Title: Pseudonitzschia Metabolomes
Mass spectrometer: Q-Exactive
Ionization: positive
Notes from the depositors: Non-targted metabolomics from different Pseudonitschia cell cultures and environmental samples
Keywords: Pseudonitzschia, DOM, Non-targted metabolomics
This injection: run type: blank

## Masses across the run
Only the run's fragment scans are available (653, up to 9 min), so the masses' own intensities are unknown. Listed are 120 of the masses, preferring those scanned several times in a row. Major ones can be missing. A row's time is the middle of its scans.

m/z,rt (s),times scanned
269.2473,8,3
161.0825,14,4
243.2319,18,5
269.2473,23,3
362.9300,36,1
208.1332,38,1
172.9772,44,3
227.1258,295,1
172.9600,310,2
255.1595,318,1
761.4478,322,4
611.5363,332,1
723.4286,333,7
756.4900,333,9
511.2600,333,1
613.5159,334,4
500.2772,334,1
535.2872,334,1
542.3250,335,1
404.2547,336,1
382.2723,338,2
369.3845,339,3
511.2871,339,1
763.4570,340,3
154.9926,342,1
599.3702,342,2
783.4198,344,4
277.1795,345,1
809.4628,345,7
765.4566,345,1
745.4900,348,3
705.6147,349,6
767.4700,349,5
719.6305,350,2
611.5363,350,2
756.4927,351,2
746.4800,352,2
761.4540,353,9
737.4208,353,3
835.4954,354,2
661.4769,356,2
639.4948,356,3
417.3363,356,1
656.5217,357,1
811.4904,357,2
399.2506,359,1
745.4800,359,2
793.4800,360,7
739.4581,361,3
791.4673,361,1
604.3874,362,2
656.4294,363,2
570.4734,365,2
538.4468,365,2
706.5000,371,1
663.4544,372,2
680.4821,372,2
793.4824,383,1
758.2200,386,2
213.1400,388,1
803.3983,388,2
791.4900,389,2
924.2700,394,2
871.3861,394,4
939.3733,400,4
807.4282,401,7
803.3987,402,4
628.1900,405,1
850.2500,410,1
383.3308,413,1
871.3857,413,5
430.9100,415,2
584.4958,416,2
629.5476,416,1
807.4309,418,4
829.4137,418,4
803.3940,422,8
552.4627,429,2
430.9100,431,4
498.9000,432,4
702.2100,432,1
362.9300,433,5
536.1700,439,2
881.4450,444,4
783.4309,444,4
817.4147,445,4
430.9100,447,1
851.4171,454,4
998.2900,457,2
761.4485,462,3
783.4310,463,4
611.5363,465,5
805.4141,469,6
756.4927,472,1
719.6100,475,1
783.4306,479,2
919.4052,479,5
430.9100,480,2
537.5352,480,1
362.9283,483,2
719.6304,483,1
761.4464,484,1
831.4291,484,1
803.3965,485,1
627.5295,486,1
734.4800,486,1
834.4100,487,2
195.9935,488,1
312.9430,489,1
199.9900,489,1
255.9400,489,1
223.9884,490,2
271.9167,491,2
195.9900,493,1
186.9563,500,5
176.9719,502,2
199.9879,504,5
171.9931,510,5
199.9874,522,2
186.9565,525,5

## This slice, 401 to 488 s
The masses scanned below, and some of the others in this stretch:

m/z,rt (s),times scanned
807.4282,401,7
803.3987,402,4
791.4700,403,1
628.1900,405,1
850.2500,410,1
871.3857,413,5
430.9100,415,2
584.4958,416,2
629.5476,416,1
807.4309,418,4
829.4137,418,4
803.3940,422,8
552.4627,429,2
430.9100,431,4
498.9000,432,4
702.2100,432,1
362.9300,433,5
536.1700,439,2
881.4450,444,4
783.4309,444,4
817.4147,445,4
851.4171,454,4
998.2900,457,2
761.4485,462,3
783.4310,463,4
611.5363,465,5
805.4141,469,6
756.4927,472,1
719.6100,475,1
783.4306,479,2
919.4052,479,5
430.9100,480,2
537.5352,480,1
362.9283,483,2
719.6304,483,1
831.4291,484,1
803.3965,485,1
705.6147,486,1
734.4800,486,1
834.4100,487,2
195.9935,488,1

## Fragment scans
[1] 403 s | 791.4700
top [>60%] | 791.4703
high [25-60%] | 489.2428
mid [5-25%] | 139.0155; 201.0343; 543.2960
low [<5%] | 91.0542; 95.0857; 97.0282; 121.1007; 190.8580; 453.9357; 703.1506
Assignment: Low-mass fragments fit 97.0282 C5H5O2+, 95.0857 C7H11+, 91.0542 C7H7+. Often a marker: 91.0542 (benzyl or tropylium); isomers are possible. No formula scored well. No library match.

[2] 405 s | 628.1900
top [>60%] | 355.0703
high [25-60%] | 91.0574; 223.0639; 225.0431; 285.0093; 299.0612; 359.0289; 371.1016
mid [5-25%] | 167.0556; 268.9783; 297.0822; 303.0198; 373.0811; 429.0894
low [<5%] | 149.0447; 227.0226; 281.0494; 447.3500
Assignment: Reads as siloxane background ion.

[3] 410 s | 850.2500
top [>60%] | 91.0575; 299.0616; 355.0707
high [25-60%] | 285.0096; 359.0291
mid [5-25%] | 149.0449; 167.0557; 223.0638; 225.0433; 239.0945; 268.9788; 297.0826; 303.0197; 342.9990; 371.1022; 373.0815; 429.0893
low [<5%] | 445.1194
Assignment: Reads as siloxane background ion.

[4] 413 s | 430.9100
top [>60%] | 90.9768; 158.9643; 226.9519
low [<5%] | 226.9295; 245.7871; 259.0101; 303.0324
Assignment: Reads as salt cluster ion.

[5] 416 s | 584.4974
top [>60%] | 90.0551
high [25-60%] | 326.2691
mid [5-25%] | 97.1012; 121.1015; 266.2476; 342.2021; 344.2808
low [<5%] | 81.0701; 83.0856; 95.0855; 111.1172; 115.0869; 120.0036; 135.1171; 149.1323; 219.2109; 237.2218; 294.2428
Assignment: Low-mass fragments fit 121.1015 C9H13+, 97.1012 C7H13+, 90.0551 C3H8NO2+. No formula scored well. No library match.

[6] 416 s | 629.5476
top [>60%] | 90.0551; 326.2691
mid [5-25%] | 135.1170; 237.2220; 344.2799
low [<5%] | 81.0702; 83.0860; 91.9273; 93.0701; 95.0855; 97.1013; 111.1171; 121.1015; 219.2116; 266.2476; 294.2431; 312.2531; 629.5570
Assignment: Candidate ion formulas, none certain: C36H73N2O6+ 0.83. If C36H73N2O6+: assigned product ions: 344.2799 C19H38NO4+, 326.2691 C19H36NO3+, 266.2476 C17H32NO+, 237.2220 C16H29O+, 135.1170 C10H15+, 121.1015 C9H13+, 90.0551 C3H8NO2+. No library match.

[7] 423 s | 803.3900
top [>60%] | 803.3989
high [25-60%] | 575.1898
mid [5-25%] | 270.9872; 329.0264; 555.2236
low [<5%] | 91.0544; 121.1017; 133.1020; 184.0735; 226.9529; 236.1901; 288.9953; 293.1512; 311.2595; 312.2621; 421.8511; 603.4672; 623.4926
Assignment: Low-mass fragments fit 121.1017 C9H13+, 91.0544 C7H7+. No formula scored well. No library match.

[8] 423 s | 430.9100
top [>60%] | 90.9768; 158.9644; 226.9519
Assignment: Reads as salt cluster ion.

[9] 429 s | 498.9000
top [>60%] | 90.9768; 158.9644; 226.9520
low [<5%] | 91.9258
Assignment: Reads as salt cluster ion.

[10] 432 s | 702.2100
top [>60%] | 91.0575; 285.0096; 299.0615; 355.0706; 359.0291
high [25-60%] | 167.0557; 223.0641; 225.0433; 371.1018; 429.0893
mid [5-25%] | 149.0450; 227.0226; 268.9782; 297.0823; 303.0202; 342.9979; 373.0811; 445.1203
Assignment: Reads as siloxane background ion.

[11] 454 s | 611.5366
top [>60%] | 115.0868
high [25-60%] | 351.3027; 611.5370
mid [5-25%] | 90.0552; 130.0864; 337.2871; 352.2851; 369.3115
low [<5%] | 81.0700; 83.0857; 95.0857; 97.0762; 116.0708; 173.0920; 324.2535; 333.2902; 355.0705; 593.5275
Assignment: [M+H]+ of C36H70N2O5; a weak lead is 5-amino-2-(7-octadecanoyloxytridecanoylamino)pentanoic acid, CCCCCCCCCCCCCCCCCC(=O)OC(CCCCCC)CCCCCC(=O)NC(CCCN)C(=O)O or something close to it. Likely class: Carboxylic acids and derivatives.
Peak assignments:
- 90.0552 C3H8NO2+
- 95.0857 C7H11+
- 115.0868 C5H11N2O+
- 130.0864 C6H12NO2+
- 333.2902 C21H37N2O+
- 352.2851 C21H38NO3+
- 369.3115 C21H41N2O3+
- 611.5370 precursor

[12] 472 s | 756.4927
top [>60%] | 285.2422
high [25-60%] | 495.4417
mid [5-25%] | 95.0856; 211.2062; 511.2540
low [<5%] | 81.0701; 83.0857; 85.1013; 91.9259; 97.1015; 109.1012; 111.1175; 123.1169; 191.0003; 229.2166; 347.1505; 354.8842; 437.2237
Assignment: Level 3: SQDG 14:0_14:0 | C37H70O12S | [M+NH4]+.
Peak assignments:
- 81.0701 C6H9+
- 95.0856 C7H11+
- 109.1012 C8H13+
- 211.2062 C14H27O+
- 285.2422 C17H33O3+
- 495.4417 C31H59O4+

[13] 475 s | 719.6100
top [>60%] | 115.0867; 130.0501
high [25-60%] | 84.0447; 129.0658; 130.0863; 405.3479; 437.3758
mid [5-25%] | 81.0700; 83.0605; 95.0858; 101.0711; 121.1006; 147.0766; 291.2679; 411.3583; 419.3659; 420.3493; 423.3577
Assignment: Low-mass fragments fit 147.0766 C5H11N2O3+, 130.0863 C6H12NO2+, 130.0501 C5H8NO3+, 129.0658 C5H9N2O2+, 115.0867 C5H11N2O+, 101.0711 C4H9N2O+, 95.0858 C7H11+, 84.0447 C4H6NO+, 83.0605 C4H7N2+, 81.0700 C6H9+. Often a marker: 84.0447 (glutamate or glutamine fragment); isomers are possible. Candidate ion formulas, none certain: C47H79N2O3+ 0.20. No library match.

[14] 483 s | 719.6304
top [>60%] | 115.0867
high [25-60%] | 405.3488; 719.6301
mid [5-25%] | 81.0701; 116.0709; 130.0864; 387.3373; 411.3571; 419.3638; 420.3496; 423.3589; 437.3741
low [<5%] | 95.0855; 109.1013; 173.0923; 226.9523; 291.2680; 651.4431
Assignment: [M+H]+ of C44H82N2O5; a weak lead is CCCCCCCC=CCC=CCCCCCCCCCCCCCC(=O)OC(CCCCCC)CCCCCC(=O)NC(CCCN)C(=O)O or something close to it. Likely class: Carboxylic acids and derivatives.
Peak assignments:
- 81.0701 C6H9+
- 95.0855 C7H11+
- 115.0867 C5H11N2O+
- 116.0709 C5H10NO2+
- 130.0864 C6H12NO2+
- 387.3373 C25H43N2O+
- 405.3488 C25H45N2O2+
- 411.3571 C24H47N2O3+
- 419.3638 C26H47N2O2+
- 423.3589 C25H47N2O3+
- 437.3741 C26H49N2O3+
- 719.6301 precursor

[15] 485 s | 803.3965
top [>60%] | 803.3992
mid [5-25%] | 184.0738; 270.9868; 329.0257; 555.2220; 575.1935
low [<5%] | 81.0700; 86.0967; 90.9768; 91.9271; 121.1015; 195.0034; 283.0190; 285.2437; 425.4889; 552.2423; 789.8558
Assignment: Low-mass fragments fit 121.1015 C9H13+, 86.0967 C5H12N+, 81.0700 C6H9+. No formula scored well. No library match.

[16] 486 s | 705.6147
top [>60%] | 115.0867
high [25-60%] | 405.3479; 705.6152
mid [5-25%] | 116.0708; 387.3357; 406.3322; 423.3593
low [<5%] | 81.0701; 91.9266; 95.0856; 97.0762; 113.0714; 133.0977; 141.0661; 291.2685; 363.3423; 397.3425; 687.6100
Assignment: Ion C43H81N2O5+, likely [M+H]+ of C43H80N2O5; structure open. Likely class: Carboxylic acids and derivatives.
Ranked candidates for C43H80N2O5 [M+H]+:
- 0.19 CCCCCCCCC=CCCCCCCCC(=O)OC(CCCCCCCC=CCCCCCCCC)CC(=O)NC(CCCN)C(=O)O (in silico)
- 0.06 CCCCCCCCC=CCCCCCCCC(=O)OC(C=CCCCCCCCC)CCCCCCCCC(=O)NC(CCCN)C(=O)O
- 0.75 other
Peak assignments:
- 115.0867 C5H11N2O+
- 116.0708 C5H10NO2+
- 405.3479 C25H45N2O2+
- 406.3322 C25H44NO3+
- 423.3593 C25H47N2O3+
- 705.6152 precursor

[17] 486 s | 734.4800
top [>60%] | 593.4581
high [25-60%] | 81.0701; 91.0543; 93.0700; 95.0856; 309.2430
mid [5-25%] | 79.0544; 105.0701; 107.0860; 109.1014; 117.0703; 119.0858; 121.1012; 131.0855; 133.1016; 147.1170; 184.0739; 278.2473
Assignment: Low-mass fragments fit 147.1170 C11H15+, 133.1016 C10H13+, 131.0855 C10H11+, 121.1012 C9H13+, 119.0858 C9H11+, 117.0703 C9H9+, 109.1014 C8H13+, 107.0860 C8H11+, 105.0701 C8H9+, 95.0856 C7H11+, 93.0700 C7H9+, 91.0543 C7H7+, 81.0701 C6H9+, 79.0544 C6H7+. Often a marker: 91.0543 (benzyl or tropylium); isomers are possible. Candidate ion formulas, none certain: C48H64NO5+ 0.20. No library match.

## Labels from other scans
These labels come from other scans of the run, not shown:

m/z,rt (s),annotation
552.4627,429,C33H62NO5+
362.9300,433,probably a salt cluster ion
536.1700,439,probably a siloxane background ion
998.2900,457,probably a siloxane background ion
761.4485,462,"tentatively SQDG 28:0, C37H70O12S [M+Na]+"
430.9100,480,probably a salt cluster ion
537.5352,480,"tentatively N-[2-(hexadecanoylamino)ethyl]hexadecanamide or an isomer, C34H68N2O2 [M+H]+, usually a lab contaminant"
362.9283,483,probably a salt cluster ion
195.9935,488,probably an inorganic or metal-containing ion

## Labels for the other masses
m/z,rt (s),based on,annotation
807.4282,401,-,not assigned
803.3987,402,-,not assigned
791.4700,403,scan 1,not assigned
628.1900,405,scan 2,probably a siloxane background ion
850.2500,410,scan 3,probably a siloxane background ion
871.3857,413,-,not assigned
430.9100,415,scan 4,probably a salt cluster ion
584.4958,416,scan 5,not assigned
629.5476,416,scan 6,not assigned
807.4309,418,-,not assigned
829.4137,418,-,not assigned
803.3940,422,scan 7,not assigned
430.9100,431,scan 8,probably a salt cluster ion
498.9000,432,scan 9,probably a salt cluster ion
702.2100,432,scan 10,probably a siloxane background ion
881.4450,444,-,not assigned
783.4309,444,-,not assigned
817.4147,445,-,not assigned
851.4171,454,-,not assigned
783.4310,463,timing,probably [M+2Na-H]+ of the molecule that gives 761.4485 (tentatively SQDG 28:0)
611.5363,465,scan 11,"tentatively 5-amino-2-(7-octadecanoyloxytridecanoylamino)pentanoic acid or an isomer, C36H70N2O5 [M+H]+"
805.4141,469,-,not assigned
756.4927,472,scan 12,"SQDG 14:0_14:0, C37H70O12S [M+NH4]+"
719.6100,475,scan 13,not assigned
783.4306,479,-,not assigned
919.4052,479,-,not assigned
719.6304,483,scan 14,"tentatively CCCCCCCC=CCC=CCCCCCCCCCCCCCC(=O)OC(CCCCCC)CCCCCC(=O)NC(CCCN)C(=O)O or an isomer, C44H82N2O5 [M+H]+"
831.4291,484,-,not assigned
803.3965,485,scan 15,not assigned
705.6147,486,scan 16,probably C43H80N2O5 [M+H]+
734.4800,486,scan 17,not assigned
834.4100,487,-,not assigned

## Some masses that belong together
- At 462 s, 2 masses probably come from one molecule, tentatively SQDG 28:0 (C37H70O12S): 761.4485 [M+Na]+ and 783.4310 [M+2Na-H]+.